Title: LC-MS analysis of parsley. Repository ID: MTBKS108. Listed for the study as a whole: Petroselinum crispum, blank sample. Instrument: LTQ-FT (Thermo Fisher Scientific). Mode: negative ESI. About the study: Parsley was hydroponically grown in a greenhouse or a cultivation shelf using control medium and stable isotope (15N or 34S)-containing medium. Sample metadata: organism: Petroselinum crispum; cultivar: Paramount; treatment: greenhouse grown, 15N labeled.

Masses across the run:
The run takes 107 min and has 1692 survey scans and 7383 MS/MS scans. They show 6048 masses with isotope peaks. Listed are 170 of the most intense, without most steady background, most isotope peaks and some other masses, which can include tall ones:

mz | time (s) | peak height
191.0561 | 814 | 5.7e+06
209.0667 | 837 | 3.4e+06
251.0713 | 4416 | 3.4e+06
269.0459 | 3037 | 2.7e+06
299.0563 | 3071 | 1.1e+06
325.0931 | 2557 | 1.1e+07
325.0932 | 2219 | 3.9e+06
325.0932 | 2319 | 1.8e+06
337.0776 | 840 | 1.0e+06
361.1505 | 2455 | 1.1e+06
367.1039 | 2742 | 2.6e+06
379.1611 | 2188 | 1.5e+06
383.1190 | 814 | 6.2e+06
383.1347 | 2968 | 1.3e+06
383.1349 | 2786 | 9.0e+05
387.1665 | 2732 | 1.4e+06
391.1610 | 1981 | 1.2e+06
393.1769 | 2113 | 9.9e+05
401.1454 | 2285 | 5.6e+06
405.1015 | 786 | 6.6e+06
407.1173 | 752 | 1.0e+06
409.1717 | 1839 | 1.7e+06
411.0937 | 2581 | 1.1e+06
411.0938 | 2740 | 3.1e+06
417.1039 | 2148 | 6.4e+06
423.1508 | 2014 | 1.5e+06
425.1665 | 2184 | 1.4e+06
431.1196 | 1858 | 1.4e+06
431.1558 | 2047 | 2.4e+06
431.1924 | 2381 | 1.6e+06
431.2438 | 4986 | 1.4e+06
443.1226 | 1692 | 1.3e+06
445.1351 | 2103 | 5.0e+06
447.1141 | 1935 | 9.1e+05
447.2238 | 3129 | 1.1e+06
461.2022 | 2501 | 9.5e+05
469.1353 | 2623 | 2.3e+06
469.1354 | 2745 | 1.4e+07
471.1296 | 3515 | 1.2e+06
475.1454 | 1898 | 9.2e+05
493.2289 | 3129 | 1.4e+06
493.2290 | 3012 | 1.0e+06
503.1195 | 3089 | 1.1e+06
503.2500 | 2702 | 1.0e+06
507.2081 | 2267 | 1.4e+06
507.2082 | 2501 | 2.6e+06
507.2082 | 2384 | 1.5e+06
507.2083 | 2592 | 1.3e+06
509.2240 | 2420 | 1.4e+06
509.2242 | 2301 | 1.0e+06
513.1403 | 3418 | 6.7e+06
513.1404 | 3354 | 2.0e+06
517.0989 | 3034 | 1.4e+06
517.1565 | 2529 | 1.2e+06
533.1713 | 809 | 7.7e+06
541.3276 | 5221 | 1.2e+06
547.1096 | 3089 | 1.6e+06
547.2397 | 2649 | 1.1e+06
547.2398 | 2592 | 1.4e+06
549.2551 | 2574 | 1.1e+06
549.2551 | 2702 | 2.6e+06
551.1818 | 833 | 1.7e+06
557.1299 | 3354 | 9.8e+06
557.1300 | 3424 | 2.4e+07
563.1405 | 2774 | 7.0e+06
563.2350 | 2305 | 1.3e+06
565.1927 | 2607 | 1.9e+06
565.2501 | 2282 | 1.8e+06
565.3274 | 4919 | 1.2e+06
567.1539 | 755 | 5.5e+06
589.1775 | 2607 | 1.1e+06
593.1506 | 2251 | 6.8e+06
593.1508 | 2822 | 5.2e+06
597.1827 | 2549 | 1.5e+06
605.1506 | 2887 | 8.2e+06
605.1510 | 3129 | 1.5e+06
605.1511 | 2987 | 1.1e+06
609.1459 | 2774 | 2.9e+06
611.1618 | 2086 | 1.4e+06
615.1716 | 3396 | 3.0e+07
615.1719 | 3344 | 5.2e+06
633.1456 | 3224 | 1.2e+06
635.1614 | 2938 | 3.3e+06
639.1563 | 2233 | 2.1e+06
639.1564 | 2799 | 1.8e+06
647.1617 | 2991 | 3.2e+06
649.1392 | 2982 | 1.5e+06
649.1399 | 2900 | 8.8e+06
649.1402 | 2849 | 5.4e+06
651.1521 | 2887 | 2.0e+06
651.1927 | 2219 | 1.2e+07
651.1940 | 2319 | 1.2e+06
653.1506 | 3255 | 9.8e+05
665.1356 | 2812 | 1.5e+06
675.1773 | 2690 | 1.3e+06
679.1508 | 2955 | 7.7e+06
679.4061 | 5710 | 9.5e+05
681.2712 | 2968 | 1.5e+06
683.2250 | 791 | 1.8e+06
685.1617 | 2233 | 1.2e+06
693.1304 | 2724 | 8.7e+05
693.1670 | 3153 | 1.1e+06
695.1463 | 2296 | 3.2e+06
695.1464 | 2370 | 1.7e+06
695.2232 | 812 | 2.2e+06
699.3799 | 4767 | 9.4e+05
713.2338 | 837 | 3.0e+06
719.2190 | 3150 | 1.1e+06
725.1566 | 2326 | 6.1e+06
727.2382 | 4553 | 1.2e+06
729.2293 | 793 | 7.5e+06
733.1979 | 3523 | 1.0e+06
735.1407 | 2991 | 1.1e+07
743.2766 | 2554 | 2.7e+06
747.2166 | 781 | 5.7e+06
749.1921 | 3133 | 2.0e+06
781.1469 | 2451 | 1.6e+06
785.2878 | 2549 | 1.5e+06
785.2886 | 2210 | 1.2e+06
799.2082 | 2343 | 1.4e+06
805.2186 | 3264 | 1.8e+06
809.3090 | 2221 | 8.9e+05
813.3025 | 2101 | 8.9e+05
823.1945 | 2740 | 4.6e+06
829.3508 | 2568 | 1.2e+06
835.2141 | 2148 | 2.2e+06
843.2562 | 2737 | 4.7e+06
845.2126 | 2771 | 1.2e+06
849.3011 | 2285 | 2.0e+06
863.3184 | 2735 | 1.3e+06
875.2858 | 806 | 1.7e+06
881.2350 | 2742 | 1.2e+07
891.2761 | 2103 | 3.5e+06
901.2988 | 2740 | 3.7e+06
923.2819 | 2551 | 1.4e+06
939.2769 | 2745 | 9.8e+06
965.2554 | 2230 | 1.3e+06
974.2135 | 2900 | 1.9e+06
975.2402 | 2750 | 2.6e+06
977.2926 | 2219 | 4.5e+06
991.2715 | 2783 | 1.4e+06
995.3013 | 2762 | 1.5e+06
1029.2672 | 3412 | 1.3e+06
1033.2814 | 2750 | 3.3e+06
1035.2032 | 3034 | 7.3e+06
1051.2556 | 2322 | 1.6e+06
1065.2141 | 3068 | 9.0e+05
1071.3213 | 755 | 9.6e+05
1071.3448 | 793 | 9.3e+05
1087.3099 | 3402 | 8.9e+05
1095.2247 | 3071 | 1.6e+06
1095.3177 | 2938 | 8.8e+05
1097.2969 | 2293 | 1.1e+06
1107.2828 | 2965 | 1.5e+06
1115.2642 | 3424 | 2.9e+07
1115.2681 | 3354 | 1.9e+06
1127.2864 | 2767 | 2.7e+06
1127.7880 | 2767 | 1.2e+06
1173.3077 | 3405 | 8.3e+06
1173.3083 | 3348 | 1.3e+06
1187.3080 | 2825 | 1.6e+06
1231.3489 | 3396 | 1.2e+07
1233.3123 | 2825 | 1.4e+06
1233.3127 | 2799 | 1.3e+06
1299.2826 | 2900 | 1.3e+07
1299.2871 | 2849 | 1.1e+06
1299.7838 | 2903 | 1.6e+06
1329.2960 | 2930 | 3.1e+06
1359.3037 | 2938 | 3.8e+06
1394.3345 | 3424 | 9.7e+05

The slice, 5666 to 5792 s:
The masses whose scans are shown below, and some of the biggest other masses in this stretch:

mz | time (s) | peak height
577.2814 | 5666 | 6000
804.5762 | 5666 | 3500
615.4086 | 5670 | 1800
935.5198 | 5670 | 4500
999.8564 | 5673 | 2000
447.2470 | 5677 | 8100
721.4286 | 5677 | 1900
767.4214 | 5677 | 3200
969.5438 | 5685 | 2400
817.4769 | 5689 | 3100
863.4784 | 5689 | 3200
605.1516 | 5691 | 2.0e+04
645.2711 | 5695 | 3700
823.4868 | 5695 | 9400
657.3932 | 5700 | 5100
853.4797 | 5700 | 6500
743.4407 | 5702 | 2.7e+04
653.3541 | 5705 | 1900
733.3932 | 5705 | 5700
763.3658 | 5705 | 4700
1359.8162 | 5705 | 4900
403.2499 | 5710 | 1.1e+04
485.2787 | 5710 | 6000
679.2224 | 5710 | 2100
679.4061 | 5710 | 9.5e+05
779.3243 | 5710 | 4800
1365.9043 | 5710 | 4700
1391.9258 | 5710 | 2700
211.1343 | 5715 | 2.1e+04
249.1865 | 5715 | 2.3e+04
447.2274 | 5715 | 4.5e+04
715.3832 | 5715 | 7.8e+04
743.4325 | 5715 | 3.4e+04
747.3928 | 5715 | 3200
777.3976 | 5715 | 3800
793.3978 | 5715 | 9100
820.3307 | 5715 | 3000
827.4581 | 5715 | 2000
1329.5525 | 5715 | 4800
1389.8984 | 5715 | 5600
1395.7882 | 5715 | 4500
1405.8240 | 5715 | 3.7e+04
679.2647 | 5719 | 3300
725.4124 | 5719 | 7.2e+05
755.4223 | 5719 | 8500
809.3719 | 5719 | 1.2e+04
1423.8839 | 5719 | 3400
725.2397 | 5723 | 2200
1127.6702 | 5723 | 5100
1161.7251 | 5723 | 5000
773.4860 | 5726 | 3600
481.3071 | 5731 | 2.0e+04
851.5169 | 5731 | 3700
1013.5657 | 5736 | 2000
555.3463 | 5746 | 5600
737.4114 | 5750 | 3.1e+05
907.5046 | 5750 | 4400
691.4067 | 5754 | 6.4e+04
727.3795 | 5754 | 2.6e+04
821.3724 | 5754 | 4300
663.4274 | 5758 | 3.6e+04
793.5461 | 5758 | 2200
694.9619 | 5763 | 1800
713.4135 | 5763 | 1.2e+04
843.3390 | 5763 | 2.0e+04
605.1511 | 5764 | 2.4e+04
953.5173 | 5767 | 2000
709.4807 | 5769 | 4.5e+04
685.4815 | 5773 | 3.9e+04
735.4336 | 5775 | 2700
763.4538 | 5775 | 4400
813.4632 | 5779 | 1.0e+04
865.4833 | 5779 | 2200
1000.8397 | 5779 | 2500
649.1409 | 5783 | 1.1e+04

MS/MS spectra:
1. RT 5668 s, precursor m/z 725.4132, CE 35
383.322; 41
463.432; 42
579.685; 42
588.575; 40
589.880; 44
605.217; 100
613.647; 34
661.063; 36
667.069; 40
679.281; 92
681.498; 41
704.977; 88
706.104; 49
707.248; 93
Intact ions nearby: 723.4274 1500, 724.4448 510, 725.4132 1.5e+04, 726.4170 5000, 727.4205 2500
Best ion formula, uncertain: C38H61O13-. A better scan would help confirm this. Some main peaks are unassigned, so the spectrum may be mixed.

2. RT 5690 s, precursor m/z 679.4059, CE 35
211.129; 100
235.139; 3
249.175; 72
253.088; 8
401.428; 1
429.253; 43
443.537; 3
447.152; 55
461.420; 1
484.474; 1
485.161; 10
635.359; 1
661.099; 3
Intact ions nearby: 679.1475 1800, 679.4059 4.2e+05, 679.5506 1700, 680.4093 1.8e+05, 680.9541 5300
Best ion formula, uncertain: C37H59O11-. This ion alone may not settle the call. Some main peaks are unassigned, so the spectrum may be mixed.

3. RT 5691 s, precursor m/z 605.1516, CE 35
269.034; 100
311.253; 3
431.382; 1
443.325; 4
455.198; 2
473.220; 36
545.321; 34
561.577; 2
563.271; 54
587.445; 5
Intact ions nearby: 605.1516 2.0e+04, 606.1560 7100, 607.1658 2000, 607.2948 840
Best ion formula, uncertain: C28H29O15-. A better scan would help confirm this. Some main peaks are unassigned, so the spectrum may be mixed.

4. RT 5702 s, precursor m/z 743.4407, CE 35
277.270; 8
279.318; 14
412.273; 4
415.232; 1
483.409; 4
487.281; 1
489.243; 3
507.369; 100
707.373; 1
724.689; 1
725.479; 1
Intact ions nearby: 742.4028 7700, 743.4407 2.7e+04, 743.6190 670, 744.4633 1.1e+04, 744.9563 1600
Best ion formula, uncertain: C40H69ClO8P-. This ion alone may not settle the call.

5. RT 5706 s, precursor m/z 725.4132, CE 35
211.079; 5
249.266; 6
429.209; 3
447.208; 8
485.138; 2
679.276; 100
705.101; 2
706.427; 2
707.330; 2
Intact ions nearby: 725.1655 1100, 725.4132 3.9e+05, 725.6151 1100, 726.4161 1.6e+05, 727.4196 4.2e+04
Best ion formula, uncertain: C38H61O13-. A better scan would help confirm this. Some main peaks are unassigned, so the spectrum may be mixed.

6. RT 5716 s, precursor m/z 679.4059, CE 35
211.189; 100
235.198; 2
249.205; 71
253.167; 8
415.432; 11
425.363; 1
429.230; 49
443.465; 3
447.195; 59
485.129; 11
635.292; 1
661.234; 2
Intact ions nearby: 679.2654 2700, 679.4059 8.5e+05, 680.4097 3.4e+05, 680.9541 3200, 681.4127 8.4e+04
Best ion formula, uncertain: C37H59O11-. A better scan would help confirm this. Some main peaks are unassigned, so the spectrum may be mixed.

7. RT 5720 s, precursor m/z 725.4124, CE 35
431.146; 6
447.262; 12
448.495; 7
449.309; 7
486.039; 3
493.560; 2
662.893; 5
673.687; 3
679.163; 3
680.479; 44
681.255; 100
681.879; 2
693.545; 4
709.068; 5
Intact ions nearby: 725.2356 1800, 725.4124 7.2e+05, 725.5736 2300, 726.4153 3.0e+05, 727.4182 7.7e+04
Best ion formula, uncertain: C38H61O13-. A better scan would help confirm this. Some main peaks are unassigned, so the spectrum may be mixed.

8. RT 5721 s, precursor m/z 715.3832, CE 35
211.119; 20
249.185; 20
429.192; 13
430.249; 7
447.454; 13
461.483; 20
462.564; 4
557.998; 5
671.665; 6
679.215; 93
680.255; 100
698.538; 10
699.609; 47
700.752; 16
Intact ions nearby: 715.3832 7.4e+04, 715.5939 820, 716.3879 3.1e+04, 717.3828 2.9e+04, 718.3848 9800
This mass peaks at the same time as that of scan 1, and together they fit one molecule, C37H60O11, as [M+HCOO]- there and [M+Cl]- here. The ion is then C37H60ClO11-.

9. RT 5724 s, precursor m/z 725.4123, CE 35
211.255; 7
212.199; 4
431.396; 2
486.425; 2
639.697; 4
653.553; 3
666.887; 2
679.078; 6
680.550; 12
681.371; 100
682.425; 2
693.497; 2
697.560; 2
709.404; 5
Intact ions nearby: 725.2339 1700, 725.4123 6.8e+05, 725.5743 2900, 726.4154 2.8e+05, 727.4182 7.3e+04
Best ion formula, uncertain: C38H61O13-. A better scan would help confirm this. Some main peaks are unassigned, so the spectrum may be mixed.

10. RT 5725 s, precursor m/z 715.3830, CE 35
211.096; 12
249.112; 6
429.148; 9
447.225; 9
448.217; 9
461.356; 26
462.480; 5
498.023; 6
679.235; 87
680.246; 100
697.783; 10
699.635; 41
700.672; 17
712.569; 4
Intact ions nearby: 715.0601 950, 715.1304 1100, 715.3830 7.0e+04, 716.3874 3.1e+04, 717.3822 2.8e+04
This mass peaks at the same time as that of scan 1, and together they fit one molecule, C37H60O11, as [M+HCOO]- there and [M+Cl]- here. That would make the ion C37H60ClO11-.

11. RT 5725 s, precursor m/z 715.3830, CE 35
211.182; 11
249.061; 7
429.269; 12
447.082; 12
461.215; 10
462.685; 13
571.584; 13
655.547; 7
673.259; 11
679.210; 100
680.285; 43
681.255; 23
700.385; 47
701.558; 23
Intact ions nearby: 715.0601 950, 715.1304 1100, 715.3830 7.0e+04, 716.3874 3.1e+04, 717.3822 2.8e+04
This mass peaks at the same time as that of scan 1, and together they fit one molecule, C37H60O11, as [M+HCOO]- there and [M+Cl]- here. The ion is then C37H60ClO11-.

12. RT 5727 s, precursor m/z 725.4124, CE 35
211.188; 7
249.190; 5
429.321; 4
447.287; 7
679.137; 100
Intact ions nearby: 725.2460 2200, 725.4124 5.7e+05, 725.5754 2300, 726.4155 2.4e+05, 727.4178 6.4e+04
Best ion formula, uncertain: C38H61O13-. A better scan would help confirm this. Some main peaks are unassigned, so the spectrum may be mixed.

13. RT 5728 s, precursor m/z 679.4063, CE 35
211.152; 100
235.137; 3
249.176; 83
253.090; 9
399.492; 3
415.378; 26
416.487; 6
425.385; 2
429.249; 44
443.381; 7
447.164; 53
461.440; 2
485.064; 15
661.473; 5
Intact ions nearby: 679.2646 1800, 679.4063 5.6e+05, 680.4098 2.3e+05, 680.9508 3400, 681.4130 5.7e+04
Best ion formula, uncertain: C37H59O11-. A better scan would help confirm this. Some main peaks are unassigned, so the spectrum may be mixed.

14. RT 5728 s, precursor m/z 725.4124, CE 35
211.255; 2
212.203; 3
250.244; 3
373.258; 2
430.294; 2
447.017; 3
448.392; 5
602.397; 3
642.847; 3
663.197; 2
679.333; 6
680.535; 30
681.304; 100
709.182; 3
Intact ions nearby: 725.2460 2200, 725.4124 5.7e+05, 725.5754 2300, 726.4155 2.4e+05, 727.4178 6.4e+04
Best ion formula, uncertain: C38H61O13-. A better scan would help confirm this. Some main peaks are unassigned, so the spectrum may be mixed.

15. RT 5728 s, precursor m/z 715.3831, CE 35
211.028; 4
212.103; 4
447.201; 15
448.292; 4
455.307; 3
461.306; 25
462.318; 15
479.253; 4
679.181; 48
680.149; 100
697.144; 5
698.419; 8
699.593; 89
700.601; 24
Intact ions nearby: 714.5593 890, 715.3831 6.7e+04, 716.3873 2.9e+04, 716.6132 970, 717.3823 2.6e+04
This mass peaks at the same time as that of scan 1, and together they fit one molecule, C37H60O11, as [M+HCOO]- there and [M+Cl]- here. So this ion is probably C37H60ClO11-.

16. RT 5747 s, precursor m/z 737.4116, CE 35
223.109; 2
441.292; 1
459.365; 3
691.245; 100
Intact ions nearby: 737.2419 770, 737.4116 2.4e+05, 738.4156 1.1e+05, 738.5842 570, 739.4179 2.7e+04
Best ion formula, uncertain: C39H61O13-. This ion alone may not settle the call. Some main peaks are unassigned, so the spectrum may be mixed.

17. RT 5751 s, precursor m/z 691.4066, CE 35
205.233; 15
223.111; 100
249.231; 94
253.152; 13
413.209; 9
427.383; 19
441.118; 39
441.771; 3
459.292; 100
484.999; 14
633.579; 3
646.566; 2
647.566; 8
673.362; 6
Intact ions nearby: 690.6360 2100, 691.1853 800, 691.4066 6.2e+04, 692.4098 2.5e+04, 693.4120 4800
Best ion formula, uncertain: C38H59O11-. A better scan would help confirm this.

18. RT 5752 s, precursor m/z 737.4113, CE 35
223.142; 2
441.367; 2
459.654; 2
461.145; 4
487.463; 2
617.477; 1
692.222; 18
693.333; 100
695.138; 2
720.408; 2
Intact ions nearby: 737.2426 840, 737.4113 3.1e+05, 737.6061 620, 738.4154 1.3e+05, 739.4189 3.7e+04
Best ion formula, uncertain: C39H61O13-. This ion alone may not settle the call. Some main peaks are unassigned, so the spectrum may be mixed.

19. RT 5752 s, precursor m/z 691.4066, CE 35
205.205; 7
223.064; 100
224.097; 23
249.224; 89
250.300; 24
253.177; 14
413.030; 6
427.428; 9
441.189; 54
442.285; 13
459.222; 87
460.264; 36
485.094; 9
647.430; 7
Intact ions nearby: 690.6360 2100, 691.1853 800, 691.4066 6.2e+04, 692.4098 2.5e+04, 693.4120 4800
Best ion formula, uncertain: C38H59O11-. A better scan would help confirm this. Some main peaks are unassigned, so the spectrum may be mixed.

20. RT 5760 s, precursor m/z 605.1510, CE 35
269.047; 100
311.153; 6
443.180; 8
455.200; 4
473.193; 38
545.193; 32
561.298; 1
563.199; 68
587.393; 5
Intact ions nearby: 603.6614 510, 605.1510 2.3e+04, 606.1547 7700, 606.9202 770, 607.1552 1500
Best ion formula, uncertain: C28H29O15-. A better scan would help confirm this. Some main peaks are unassigned, so the spectrum may be mixed.

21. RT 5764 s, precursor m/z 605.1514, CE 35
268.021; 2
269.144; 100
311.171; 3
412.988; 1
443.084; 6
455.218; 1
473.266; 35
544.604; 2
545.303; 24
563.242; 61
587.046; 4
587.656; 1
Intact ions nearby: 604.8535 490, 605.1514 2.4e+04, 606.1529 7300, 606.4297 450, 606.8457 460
Best ion formula, uncertain: C28H29O15-. A better scan would help confirm this. Some main peaks are unassigned, so the spectrum may be mixed.

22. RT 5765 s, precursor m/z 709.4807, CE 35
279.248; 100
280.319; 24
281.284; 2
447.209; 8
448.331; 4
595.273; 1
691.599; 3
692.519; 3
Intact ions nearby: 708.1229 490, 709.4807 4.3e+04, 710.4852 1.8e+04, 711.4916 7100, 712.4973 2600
Composition C40H70O8P-; not identified further. A better scan would help confirm this.

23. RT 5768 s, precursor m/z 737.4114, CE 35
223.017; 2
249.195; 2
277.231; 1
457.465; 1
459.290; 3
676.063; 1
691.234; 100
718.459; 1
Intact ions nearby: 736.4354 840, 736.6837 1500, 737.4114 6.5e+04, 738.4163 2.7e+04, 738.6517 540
Best ion formula, uncertain: C39H61O13-. This ion alone may not settle the call. Some main peaks are unassigned, so the spectrum may be mixed.

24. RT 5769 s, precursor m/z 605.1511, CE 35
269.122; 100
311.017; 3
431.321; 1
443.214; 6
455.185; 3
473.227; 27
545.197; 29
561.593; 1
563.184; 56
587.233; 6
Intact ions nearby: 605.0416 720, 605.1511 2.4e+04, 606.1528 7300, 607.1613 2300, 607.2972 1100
Best ion formula, uncertain: C28H29O15-. A better scan would help confirm this. Some main peaks are unassigned, so the spectrum may be mixed.

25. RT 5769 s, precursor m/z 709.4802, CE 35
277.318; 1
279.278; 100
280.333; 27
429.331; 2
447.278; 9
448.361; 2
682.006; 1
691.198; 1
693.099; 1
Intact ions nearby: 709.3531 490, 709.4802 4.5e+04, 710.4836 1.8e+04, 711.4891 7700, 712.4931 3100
Composition C40H70O8P-; not identified further. A better scan would help confirm this. Some main peaks are unassigned, so the spectrum may be mixed.

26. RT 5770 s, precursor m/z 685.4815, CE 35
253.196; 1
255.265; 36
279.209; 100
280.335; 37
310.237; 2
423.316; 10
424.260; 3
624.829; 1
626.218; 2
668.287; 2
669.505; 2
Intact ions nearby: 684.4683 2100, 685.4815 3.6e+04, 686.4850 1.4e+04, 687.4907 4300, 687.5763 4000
Tentatively CCCCCC=CCC=CCCCCCCCC(=O)OC(COC(=O)CCCCCCCCCCCCCCC)COP(=O)(O)OC or a related isomer (C38H71O8P, [M-H]-). A better scan would help confirm this. Confidence 0.70.
Fragment ions:
  279.209 = C14H32O3P-
Candidates for C38H71O8P [M-H]-, with the chance of each:
  CCCCCC=CCC=CCCCCCCCC(=O)OC(COC(=O)CCCCCCCCCCCCCCC)COP(=O)(O)OC (0.08)
  something else (0.92)

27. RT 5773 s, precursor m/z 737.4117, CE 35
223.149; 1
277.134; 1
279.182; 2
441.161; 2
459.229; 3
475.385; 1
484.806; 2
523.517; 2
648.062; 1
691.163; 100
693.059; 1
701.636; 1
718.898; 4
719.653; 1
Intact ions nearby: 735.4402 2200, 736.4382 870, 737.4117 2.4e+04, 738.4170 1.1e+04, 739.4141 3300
Best ion formula, uncertain: C39H61O13-. This ion alone may not settle the call. Some main peaks are unassigned, so the spectrum may be mixed.

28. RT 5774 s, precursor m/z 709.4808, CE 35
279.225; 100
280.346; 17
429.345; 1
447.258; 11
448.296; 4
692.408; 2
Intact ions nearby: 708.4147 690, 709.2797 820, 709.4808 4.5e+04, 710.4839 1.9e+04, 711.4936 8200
C40H70O8P-; most likely C40H71O8P as [M-H]-. No structure assigned. A better scan would help confirm this. Confidence 0.71.

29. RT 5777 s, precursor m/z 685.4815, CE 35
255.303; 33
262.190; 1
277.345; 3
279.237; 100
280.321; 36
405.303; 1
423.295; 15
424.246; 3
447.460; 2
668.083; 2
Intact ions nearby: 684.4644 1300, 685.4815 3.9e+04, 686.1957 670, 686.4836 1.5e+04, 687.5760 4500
Best ion formula, uncertain: C38H70O8P-. A better scan would help confirm this. Some main peaks are unassigned, so the spectrum may be mixed.

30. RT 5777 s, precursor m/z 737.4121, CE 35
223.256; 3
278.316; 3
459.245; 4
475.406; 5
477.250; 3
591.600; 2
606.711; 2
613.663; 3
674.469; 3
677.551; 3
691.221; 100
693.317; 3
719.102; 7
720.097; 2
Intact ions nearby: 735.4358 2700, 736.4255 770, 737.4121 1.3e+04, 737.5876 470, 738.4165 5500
Best ion formula, uncertain: C39H61O13-. This ion alone may not settle the call. Some main peaks are unassigned, so the spectrum may be mixed.

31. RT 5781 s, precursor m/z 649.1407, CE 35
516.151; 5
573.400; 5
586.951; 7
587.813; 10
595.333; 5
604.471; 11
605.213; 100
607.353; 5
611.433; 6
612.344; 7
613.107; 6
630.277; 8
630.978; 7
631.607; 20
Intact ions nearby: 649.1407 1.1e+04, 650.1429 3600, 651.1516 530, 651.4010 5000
Best ion formula, uncertain: C29H29O17-. Some main peaks are unassigned, so the spectrum may be mixed.

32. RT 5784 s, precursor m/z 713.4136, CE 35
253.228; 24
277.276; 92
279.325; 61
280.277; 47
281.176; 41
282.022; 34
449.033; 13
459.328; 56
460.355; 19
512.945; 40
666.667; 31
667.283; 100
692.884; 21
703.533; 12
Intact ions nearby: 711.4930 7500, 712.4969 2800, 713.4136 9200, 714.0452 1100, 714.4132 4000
Best ion formula, uncertain: C37H61O13-. A better scan would help confirm this. Some main peaks are unassigned, so the spectrum may be mixed.

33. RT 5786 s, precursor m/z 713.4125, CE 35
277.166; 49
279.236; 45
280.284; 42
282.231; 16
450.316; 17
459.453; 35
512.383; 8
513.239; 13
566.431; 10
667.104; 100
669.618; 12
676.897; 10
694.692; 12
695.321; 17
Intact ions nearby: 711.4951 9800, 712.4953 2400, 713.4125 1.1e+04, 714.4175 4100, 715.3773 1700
Best ion formula, uncertain: C37H61O13-. A better scan would help confirm this. Some main peaks are unassigned, so the spectrum may be mixed.

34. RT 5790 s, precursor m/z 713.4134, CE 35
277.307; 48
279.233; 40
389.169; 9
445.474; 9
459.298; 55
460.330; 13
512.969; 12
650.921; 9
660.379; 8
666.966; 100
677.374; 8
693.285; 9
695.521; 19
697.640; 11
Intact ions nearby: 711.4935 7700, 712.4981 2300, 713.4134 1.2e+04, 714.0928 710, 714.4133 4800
Best ion formula, uncertain: C37H61O13-. A better scan would help confirm this. Some main peaks are unassigned, so the spectrum may be mixed.

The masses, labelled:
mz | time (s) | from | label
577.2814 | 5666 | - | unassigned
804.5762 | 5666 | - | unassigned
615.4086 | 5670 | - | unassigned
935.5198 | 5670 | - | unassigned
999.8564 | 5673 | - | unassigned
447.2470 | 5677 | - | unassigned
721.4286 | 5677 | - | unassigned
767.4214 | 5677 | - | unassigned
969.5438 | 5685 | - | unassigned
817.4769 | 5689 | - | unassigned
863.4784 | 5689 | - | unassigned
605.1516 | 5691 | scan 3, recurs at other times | tentatively C28H29O15- (the spectrum may be mixed) (perhaps background, or a peak's tail)
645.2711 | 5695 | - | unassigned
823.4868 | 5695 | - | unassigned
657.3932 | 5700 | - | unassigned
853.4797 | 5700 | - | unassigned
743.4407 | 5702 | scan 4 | tentatively C40H69ClO8P-
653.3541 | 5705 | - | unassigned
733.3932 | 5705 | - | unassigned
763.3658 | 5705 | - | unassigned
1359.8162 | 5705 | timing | probably [2M-H]- of the molecule that gives 679.4061 (tentatively C37H60O11)
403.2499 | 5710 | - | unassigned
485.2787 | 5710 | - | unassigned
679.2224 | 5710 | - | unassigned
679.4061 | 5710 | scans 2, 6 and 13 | tentatively C37H59O11- (the spectrum may be mixed), which with 715.3832, 747.3928, 793.3978 and 1359.8162 fits [M-H]- of C37H60O11
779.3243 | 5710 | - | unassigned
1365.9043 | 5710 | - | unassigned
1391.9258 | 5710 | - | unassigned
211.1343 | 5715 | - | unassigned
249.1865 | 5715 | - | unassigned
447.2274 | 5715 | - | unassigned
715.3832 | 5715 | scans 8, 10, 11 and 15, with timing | probably [M+Cl]- of the molecule that gives 679.4061 (tentatively C37H60O11)
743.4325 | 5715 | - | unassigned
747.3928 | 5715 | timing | probably [M-H+HCOONa]- of the molecule that gives 679.4061 (tentatively C37H60O11)
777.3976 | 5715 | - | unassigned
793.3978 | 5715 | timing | probably [M+CF3COO]- of the molecule that gives 679.4061 (tentatively C37H60O11)
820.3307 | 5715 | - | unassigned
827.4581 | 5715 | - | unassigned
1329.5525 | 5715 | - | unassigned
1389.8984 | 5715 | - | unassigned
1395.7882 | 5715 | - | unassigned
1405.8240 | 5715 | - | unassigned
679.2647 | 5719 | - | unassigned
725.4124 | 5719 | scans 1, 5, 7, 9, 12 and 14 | tentatively C38H61O13- (the spectrum may be mixed)
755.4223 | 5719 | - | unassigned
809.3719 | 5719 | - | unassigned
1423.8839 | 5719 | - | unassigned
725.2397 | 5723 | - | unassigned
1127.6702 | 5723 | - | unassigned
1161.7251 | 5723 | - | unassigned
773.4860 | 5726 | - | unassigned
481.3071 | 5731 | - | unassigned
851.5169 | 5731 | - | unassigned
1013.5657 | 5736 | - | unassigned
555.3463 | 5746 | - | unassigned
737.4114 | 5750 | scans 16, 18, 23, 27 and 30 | tentatively C39H61O13- (the spectrum may be mixed)
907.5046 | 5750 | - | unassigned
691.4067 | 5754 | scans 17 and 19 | tentatively C38H59O11-
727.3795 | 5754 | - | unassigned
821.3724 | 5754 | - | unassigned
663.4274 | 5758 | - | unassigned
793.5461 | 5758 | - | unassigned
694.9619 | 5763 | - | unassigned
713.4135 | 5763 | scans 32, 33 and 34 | tentatively C37H61O13- (the spectrum may be mixed)
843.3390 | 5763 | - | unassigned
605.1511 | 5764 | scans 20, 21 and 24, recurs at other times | tentatively C28H29O15- (the spectrum may be mixed) (perhaps background, or a peak's tail)
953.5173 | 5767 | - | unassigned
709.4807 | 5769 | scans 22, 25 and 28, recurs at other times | probably C40H71O8P [M-H]- (perhaps background, or a peak's tail)
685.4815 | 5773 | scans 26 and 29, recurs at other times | tentatively CCCCCC=CCC=CCCCCCCCC(=O)OC(COC(=O)CCCCCCCCCCCCCCC)COP(=O)(O)OC or an isomer, C38H71O8P [M-H]- (perhaps background, or a peak's tail)
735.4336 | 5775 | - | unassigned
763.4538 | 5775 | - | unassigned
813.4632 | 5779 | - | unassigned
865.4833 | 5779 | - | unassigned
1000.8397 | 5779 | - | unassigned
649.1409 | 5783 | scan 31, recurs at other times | tentatively C29H29O17- (the spectrum may be mixed) (perhaps background, or a peak's tail)

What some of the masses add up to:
- At 5710 s, 5 masses probably come from one molecule, C37H60O11: 679.4061 [M-H]-, 715.3832 [M+Cl]-, 747.3928 [M-H+HCOONa]-, 793.3978 [M+CF3COO]- and 1359.8162 [2M-H]-.